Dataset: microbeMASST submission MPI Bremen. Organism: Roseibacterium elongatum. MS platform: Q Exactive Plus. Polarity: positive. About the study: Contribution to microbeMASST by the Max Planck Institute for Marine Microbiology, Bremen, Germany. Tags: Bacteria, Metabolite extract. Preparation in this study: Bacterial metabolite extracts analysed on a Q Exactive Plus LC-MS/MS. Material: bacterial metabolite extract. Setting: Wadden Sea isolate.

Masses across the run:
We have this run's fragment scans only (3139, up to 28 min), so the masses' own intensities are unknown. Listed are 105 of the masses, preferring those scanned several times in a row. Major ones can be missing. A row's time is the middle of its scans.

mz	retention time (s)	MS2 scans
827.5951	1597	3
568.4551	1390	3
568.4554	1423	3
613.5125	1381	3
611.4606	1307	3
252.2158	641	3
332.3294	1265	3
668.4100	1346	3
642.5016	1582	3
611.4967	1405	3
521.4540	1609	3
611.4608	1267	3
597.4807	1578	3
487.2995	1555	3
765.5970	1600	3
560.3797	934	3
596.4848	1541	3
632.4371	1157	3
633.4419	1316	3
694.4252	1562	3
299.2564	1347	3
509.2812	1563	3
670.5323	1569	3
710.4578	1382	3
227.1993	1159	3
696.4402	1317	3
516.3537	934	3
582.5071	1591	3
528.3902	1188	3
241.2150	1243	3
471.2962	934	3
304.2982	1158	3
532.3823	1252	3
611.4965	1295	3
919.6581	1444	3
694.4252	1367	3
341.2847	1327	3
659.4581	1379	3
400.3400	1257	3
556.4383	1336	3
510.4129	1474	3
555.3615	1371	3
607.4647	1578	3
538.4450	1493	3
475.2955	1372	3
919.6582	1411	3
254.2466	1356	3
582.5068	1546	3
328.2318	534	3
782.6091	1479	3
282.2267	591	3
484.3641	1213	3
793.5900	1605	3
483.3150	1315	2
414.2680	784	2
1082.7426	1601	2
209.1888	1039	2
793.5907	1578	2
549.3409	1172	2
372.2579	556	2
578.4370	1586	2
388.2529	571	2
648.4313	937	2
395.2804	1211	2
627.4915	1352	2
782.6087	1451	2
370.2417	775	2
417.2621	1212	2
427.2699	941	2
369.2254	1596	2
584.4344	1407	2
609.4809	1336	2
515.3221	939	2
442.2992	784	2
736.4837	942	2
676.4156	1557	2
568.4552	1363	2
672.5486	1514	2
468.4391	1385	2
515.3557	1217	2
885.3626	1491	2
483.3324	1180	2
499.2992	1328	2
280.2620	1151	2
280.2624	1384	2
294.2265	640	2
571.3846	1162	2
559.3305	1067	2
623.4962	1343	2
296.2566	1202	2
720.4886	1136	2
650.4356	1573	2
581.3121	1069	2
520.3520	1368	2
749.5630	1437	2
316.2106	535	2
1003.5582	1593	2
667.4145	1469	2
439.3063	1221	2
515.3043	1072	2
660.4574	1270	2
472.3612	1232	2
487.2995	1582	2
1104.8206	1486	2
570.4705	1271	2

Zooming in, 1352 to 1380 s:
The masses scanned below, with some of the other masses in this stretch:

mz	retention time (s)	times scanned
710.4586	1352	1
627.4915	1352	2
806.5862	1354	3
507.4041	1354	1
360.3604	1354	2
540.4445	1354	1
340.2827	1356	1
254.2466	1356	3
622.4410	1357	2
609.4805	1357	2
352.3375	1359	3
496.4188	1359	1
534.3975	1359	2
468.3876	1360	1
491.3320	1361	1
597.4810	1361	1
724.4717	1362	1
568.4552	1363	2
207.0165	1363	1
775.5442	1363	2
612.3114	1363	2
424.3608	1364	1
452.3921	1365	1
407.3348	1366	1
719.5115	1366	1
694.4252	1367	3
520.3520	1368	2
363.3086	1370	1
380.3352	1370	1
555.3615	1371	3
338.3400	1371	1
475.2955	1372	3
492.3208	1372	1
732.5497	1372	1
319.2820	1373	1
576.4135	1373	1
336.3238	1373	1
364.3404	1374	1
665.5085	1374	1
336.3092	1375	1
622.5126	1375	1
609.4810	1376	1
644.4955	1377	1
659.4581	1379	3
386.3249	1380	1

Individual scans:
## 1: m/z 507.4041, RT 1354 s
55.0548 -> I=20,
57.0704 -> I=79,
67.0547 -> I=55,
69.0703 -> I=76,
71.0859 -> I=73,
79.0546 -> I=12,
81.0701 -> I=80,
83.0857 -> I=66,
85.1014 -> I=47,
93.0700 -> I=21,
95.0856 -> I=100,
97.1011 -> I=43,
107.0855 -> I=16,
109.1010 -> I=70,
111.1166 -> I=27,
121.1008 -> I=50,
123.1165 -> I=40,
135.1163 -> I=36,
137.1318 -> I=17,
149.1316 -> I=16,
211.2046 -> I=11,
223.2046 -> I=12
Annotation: Tentative composition C31H55O5+.
Annotated peaks:
  55.0548 C4H7+
  57.0704 C4H9+
  67.0547 C5H7+
  69.0703 C5H9+
  71.0859 C5H11+
  79.0546 C6H7+
  81.0701 C6H9+
  83.0857 C6H11+
  85.1014 C6H13+
  93.0700 C7H9+
  95.0856 C7H11+
  97.1011 C7H13+
  107.0855 C8H11+
  109.1010 C8H13+
  111.1166 C8H15+
  121.1008 C9H13+
  135.1163 C10H15+
  137.1318 C10H17+
  149.1316 C11H17+
  211.2046 C14H27O+
  223.2046 C15H27O+

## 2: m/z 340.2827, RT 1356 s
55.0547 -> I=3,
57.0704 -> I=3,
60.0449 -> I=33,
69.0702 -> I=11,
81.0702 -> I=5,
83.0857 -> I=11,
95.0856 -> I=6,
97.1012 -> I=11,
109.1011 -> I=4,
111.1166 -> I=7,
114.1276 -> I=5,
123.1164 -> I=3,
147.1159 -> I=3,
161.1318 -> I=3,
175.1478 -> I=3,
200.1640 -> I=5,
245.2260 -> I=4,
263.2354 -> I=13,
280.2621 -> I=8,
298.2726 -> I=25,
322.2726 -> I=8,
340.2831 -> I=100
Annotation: Ion C20H38NO3+, likely [M+H]+ of C20H37NO3; structure open. Likely class: Fatty Acyls.
Annotated peaks:
  55.0547 C4H7+
  57.0704 C4H9+
  60.0449 C2H6NO+
  69.0702 C5H9+
  81.0702 C6H9+
  83.0857 C6H11+
  95.0856 C7H11+
  97.1012 C7H13+
  109.1011 C8H13+
  111.1166 C8H15+
  114.1276 C7H16N+
  147.1159 C11H15+
  161.1318 C12H17+
  175.1478 C13H19+
  200.1640 C11H22NO2+ (loss of C9H16O)
  245.2260 C18H29+
  280.2621 C18H34NO+ (loss of C2H4O2)
  298.2726 C18H36NO2+ (loss of C2H2O)
  322.2726 C20H36NO2+ (loss of H2O)
  340.2831 precursor

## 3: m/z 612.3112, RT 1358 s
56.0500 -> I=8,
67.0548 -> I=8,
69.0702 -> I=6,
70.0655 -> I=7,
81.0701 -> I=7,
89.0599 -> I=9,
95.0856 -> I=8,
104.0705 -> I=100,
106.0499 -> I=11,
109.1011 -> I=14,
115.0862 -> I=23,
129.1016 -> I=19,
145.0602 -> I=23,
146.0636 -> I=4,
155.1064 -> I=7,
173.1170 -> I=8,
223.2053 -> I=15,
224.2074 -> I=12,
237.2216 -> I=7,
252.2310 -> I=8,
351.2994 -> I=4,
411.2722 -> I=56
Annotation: By mass alone: 173.1170 C9H17O3+, 155.1064 C9H15O2+, 145.0602 C5H9N2O3+, 115.0862 C5H11N2O+, 109.1011 C8H13+, 106.0499 C3H8NO3+, 104.0705 C4H10NO2+, 95.0856 C7H11+, 89.0599 C4H9O2+, 81.0701 C6H9+, 70.0655 C4H8N+, 69.0702 C5H9+, 67.0548 C5H7+, 56.0500 C3H6N+.

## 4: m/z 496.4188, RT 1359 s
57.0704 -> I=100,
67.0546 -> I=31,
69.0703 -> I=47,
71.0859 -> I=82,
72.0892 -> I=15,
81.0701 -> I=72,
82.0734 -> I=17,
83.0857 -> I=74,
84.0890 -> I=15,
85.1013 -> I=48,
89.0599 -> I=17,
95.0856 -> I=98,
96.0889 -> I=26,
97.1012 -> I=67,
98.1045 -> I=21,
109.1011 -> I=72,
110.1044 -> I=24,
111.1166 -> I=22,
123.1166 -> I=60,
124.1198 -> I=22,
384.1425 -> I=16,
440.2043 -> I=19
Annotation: Ion C26H58NO7+, likely [M+NH4]+ of C26H54O7; structure open. This scan alone may not settle the call.
Ranked candidates for C26H54O7 [M+NH4]+:
  3,6,9,12,15,18-Hexaoxadotriacontan-1-ol, CCCCCCCCCCCCCCOCCOCCOCCOCCOCCOCCO: 0.38
  something else: 0.62
Annotated peaks:
  57.0704 C4H9+
  67.0546 C5H7+
  69.0703 C5H9+
  71.0859 C5H11+
  81.0701 C6H9+
  83.0857 C6H11+
  85.1013 C6H13+
  95.0856 C7H11+
  97.1012 C7H13+
  109.1011 C8H13+
  111.1166 C8H15+

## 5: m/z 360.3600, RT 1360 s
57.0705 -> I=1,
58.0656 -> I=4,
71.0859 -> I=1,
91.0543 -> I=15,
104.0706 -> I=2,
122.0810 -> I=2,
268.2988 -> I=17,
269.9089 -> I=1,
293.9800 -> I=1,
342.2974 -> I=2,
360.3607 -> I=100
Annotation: Cetalkonium, CCCCCCCCCCCCCCCC[N+](C)(C)Cc1ccccc1 or a close isomer (C25H46N, [M]+). Likely class: Benzene and substituted derivatives.
Annotated peaks:
  58.0656 C3H8N+
  71.0859 C5H11+
  91.0543 C7H7+
  268.2988 C18H38N+ (loss of C7H8)
  360.3607 precursor

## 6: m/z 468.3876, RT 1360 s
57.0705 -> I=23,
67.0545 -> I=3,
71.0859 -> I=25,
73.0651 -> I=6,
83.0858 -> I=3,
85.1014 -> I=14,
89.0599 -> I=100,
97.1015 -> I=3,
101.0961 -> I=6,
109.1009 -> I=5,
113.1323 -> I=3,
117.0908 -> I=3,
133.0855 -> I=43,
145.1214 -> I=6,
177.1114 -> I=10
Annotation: Tentatively Hexaethylene glycol monododecyl ether, CCCCCCCCCCCCOCCOCCOCCOCCOCCOCCO or a related isomer (C24H50O7, [M+NH4]+). Likely class: Organooxygen compounds.
Annotated peaks:
  57.0705 C4H9+
  71.0859 C5H11+
  73.0651 C4H9O+
  85.1014 C6H13+
  101.0961 C6H13O+
  109.1009 C8H13+
  145.1214 C8H17O2+

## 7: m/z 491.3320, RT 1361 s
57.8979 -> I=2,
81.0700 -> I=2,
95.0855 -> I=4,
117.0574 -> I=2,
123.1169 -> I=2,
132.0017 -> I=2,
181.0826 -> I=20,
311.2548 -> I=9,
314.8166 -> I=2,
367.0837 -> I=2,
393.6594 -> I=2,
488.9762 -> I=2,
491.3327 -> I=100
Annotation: Tentative composition C27H48NaO6+.
Annotated peaks:
  81.0700 C6H9+
  95.0855 C7H11+
  181.0826 C8H14NaO3+
  311.2548 C17H36NaO3+ (loss of C10H12O3)
  491.3327 precursor

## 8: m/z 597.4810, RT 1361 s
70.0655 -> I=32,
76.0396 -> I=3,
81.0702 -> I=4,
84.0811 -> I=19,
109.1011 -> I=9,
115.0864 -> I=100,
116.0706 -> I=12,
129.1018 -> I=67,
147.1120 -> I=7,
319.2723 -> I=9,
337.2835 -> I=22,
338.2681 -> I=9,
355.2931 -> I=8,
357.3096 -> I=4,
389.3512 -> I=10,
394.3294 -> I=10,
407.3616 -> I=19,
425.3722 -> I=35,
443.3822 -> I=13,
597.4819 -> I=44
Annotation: By mass alone: 129.1018 C6H13N2O+, 116.0706 C5H10NO2+, 115.0864 C5H11N2O+, 109.1011 C8H13+, 84.0811 C5H10N+, 70.0655 C4H8N+. Candidate ion formulas, none certain: C34H65N2O6+, score 0.44.

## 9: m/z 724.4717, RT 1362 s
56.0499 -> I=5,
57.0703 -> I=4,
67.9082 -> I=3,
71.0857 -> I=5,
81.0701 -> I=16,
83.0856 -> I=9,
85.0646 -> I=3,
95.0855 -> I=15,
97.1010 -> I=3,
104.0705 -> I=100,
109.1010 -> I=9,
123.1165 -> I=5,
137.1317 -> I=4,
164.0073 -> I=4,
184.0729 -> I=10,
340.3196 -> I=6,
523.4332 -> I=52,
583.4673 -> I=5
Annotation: By mass alone: 109.1010 C8H13+, 104.0705 C4H10NO2+, 95.0855 C7H11+, 83.0856 C6H11+, 81.0701 C6H9+, 71.0857 C5H11+, 56.0499 C3H6N+.

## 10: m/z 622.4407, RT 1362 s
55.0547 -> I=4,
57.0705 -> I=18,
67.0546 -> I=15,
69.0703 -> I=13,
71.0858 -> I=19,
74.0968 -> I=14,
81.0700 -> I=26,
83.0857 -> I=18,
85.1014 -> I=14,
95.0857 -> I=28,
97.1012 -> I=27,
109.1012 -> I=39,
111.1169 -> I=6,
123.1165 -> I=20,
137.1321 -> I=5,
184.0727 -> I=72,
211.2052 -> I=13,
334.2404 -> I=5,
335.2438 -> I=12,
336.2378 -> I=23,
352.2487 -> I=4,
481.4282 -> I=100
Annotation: Composition C32H65NO8P+; not identified further. Likely class: Glycerophospholipids.
Annotated peaks:
  55.0547 C4H7+
  57.0705 C4H9+
  67.0546 C5H7+
  69.0703 C5H9+
  71.0858 C5H11+
  74.0968 C4H12N+
  81.0700 C6H9+
  83.0857 C6H11+
  85.1014 C6H13+
  95.0857 C7H11+
  97.1012 C7H13+
  109.1012 C8H13+
  111.1169 C8H15+
  137.1321 C10H17+
  184.0727 C5H15NO4P+
  211.2052 C14H27O+

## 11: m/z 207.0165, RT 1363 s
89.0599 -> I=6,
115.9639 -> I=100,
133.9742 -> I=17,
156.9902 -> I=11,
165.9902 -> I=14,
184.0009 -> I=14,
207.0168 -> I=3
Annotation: Likely inorganic or metal-containing ion.

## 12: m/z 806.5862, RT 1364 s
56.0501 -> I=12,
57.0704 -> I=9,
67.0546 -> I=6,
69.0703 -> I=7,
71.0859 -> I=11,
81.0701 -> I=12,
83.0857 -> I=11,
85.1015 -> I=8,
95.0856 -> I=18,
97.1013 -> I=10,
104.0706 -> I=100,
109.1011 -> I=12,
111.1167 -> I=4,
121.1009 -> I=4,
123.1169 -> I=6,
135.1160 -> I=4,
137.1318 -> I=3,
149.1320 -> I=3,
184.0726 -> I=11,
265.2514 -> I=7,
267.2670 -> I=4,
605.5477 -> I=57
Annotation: A weak lead: PS 37:0, C43H84NO10P, [M+H]+.
Annotated peaks:
  56.0501 C3H6N+
  57.0704 C4H9+
  67.0546 C5H7+
  69.0703 C5H9+
  71.0859 C5H11+
  81.0701 C6H9+
  83.0857 C6H11+
  85.1015 C6H13+
  95.0856 C7H11+
  97.1013 C7H13+
  104.0706 C4H10NO2+
  109.1011 C8H13+
  111.1167 C8H15+
  121.1009 C9H13+
  135.1160 C10H15+
  184.0726 C5H15NO4P+
  265.2514 C18H33O+
  605.5477 C39H73O4+

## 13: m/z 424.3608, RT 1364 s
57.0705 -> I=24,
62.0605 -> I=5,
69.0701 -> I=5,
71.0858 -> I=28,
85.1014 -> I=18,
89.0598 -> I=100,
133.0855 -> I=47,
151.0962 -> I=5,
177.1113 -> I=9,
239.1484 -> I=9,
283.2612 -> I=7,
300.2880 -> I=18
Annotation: Tentatively Laureth-5, CCCCCCCCCCCCOCCOCCOCCOCCOCCO or a related isomer (C22H46O6, [M+NH4]+). Likely class: Organooxygen compounds.
Annotated peaks:
  57.0705 C4H9+
  69.0701 C5H9+
  71.0858 C5H11+
  85.1014 C6H13+
  151.0962 C6H15O4+
  239.1484 C10H23O6+ (loss of C12H27N)

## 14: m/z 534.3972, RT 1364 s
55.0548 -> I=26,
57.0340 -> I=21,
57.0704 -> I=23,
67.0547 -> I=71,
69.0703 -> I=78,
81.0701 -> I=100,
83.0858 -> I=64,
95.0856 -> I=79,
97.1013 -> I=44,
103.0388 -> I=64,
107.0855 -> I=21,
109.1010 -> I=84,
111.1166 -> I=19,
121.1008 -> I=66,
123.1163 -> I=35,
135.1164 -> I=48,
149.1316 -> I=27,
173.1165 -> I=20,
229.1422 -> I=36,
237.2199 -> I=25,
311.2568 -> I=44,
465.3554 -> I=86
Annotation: Tentative composition C28H56NO8+.
Annotated peaks:
  55.0548 C4H7+
  57.0340 C3H5O+
  57.0704 C4H9+
  67.0547 C5H7+
  69.0703 C5H9+
  81.0701 C6H9+
  83.0858 C6H11+
  95.0856 C7H11+
  97.1013 C7H13+
  103.0388 C4H7O3+
  107.0855 C8H11+
  109.1010 C8H13+
  111.1166 C8H15+
  121.1008 C9H13+
  135.1164 C10H15+
  149.1316 C11H17+
  173.1165 C9H17O3+
  311.2568 C19H35O3+

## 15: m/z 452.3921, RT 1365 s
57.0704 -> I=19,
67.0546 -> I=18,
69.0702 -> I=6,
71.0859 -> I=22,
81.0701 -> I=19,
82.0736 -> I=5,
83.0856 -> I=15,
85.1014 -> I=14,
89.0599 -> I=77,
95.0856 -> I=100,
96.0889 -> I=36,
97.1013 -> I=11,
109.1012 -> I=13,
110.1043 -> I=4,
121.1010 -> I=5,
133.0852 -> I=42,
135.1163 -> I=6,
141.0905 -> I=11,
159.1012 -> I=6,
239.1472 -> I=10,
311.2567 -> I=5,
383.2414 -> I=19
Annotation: Tentatively CCCCCCCCCCCCCCOCCOCCOCCOCCOCCO or a related isomer (C24H50O6, [M+NH4]+). Likely class: Organooxygen compounds. This scan alone may not settle the call.
Annotated peaks:
  57.0704 C4H9+
  67.0546 C5H7+
  69.0702 C5H9+
  71.0859 C5H11+
  81.0701 C6H9+
  83.0856 C6H11+
  85.1014 C6H13+
  95.0856 C7H11+
  97.1013 C7H13+
  109.1012 C8H13+
  121.1010 C9H13+
  135.1163 C10H15+
  141.0905 C8H13O2+
  159.1012 C8H15O3+

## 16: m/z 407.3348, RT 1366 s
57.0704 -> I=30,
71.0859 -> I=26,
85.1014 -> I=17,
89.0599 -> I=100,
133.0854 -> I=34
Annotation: Elutes with scan 13, and together they fit one molecule, C22H46O6, as [M+NH4]+ there and [M+H]+ here. Laureth-5, C22H46O6, [M+H]+, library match (level 2). SMILES CCCCCCCCCCCCOCCOCCOCCOCCOCCO Branching and double-bond position are not determined by this spectrum. Belongs to Organic oxygen compounds > Organooxygen compounds.
Annotated peaks:
  57.0704 C4H9+
  71.0859 C5H11+
  85.1014 C6H13+

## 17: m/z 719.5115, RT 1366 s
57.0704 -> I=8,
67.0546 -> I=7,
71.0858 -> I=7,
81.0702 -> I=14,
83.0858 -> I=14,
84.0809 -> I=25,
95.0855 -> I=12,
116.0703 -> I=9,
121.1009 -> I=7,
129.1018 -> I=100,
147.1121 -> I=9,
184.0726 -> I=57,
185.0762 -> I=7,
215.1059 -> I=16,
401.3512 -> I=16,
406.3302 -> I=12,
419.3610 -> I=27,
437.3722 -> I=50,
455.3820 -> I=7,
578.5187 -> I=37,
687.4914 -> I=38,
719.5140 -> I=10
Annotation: By mass alone: 147.1121 C6H15N2O2+, 129.1018 C6H13N2O+, 121.1009 C9H13+, 116.0703 C5H10NO2+, 95.0855 C7H11+, 84.0809 C5H10N+, 83.0858 C6H11+, 81.0702 C6H9+, 71.0858 C5H11+, 67.0546 C5H7+, 57.0704 C4H9+.

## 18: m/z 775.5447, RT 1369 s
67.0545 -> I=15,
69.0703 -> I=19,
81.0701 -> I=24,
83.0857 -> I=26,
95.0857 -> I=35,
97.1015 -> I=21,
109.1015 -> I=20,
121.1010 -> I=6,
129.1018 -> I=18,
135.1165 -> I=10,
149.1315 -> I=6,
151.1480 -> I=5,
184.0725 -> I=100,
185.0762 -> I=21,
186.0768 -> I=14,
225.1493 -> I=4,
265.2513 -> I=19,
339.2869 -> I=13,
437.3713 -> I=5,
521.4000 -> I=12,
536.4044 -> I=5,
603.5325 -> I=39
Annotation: By mass alone: 135.1165 C10H15+, 129.1018 C6H13N2O+, 121.1010 C9H13+, 109.1015 C8H13+, 97.1015 C7H13+, 95.0857 C7H11+, 83.0857 C6H11+, 81.0701 C6H9+, 69.0703 C5H9+, 67.0545 C5H7+.

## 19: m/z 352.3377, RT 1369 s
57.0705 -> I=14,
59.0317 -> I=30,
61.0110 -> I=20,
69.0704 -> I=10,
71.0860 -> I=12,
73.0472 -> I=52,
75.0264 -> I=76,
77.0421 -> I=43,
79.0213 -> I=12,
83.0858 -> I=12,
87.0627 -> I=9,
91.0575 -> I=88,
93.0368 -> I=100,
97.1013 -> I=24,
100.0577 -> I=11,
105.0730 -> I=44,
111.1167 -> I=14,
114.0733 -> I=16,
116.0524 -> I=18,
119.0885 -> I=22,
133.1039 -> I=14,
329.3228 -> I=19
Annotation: By mass alone: 111.1167 C8H15+, 97.1013 C7H13+, 83.0858 C6H11+, 71.0860 C5H11+, 69.0704 C5H9+, 57.0705 C4H9+.

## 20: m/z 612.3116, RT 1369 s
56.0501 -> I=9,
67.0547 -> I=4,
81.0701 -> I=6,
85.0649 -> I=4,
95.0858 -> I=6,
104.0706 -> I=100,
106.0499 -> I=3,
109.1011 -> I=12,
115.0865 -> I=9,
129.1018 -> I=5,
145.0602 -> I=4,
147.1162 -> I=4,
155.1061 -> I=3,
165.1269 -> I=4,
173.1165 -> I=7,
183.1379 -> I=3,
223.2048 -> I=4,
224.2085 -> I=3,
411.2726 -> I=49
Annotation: By mass alone: 129.1018 C6H13N2O+, 115.0865 C5H11N2O+, 109.1011 C8H13+, 104.0706 C4H10NO2+, 95.0858 C7H11+, 81.0701 C6H9+, 56.0501 C3H6N+.

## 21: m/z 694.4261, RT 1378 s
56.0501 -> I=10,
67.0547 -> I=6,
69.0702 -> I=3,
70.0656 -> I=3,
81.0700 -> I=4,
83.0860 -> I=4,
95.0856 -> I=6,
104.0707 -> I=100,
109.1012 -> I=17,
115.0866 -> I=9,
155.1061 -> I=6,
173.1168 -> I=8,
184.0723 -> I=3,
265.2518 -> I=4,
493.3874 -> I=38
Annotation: By mass alone: 115.0866 C5H11N2O+, 109.1012 C8H13+, 104.0707 C4H10NO2+, 95.0856 C7H11+, 67.0547 C5H7+.

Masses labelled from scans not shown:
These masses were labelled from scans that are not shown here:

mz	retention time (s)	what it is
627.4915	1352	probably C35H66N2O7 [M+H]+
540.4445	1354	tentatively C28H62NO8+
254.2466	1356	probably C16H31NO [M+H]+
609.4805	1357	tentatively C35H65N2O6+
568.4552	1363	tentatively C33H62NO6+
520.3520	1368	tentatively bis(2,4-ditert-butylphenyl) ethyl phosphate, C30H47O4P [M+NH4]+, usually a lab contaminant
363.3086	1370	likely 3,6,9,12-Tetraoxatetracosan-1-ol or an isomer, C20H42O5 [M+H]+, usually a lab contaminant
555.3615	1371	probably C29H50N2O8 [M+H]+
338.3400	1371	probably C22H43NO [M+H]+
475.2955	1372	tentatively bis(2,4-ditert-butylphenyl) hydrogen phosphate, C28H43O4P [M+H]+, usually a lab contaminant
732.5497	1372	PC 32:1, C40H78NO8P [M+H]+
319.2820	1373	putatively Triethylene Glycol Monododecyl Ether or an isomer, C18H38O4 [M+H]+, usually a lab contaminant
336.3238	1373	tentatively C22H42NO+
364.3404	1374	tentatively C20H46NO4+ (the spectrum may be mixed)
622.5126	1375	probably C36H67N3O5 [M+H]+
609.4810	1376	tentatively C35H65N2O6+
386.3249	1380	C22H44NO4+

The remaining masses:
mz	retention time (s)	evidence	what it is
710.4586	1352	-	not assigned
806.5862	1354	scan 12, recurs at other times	tentatively PS 37:0, C43H84NO10P [M+H]+ (perhaps background, or a peak's tail)
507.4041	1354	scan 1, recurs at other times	tentatively C31H55O5+ (perhaps background, or a peak's tail)
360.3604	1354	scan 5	Cetalkonium or an isomer, C25H46N [M]+, usually a lab contaminant
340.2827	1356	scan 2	probably C20H37NO3 [M+H]+
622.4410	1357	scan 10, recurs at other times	C32H65NO8P+ (perhaps background, or a peak's tail)
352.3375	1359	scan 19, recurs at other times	not assigned (perhaps background, or a peak's tail)
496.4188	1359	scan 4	probably C26H54O7 [M+NH4]+
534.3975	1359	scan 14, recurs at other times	tentatively C28H56NO8+ (perhaps background, or a peak's tail)
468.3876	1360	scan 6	tentatively Hexaethylene glycol monododecyl ether or an isomer, C24H50O7 [M+NH4]+, usually a lab contaminant
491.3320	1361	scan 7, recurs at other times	tentatively C27H48NaO6+ (perhaps background, or a peak's tail)
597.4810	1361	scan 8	not assigned
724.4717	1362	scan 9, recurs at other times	not assigned (perhaps background, or a peak's tail)
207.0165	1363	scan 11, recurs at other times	probably an inorganic or metal-containing ion (perhaps background, or a peak's tail)
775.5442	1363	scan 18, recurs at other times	not assigned (perhaps background, or a peak's tail)
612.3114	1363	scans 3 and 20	not assigned
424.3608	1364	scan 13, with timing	probably [M+NH4]+ of the molecule that gives 407.3348 (putatively Laureth-5 or an isomer), usually a lab contaminant
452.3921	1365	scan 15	tentatively CCCCCCCCCCCCCCOCCOCCOCCOCCOCCO or an isomer, C24H50O6 [M+NH4]+, usually a lab contaminant
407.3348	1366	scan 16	putatively Laureth-5 or an isomer, C22H46O6 [M+H]+, usually a lab contaminant
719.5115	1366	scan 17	not assigned
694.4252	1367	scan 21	not assigned
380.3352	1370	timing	probably [M+NH4]+ of the molecule that gives 363.3086 (likely 3,6,9,12-Tetraoxatetracosan-1-ol or an isomer), usually a lab contaminant
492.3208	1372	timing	probably [M+NH4]+ of the molecule that gives 475.2955 (C28H43O4P), usually a lab contaminant
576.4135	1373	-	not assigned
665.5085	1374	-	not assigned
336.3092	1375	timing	probably [M+NH4]+ of the molecule that gives 319.2820 (putatively Triethylene Glycol Monododecyl Ether or an isomer), usually a lab contaminant
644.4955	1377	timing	probably [M+Na]+ of the molecule that gives 622.5126 (C36H67N3O5)
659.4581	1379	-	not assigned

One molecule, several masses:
- At 1366 s, 2 masses probably come from one molecule, putatively Laureth-5 or an isomer (C22H46O6), usually a lab contaminant: 407.3348 [M+H]+ and 424.3608 [M+NH4]+.
- At 1370 s, 2 masses probably come from one molecule, likely 3,6,9,12-Tetraoxatetracosan-1-ol or an isomer (C20H42O5), usually a lab contaminant: 363.3086 [M+H]+ and 380.3352 [M+NH4]+.
- At 1372 s, 2 masses probably come from one molecule, tentatively bis(2,4-ditert-butylphenyl) hydrogen phosphate (C28H43O4P), usually a lab contaminant: 475.2955 [M+H]+ and 492.3208 [M+NH4]+.
- At 1373 s, 2 masses probably come from one molecule, putatively Triethylene Glycol Monododecyl Ether or an isomer (C18H38O4), usually a lab contaminant: 319.2820 [M+H]+ and 336.3092 [M+NH4]+.
- At 1375 s, 2 masses probably come from one molecule, C36H67N3O5: 622.5126 [M+H]+ and 644.4955 [M+Na]+.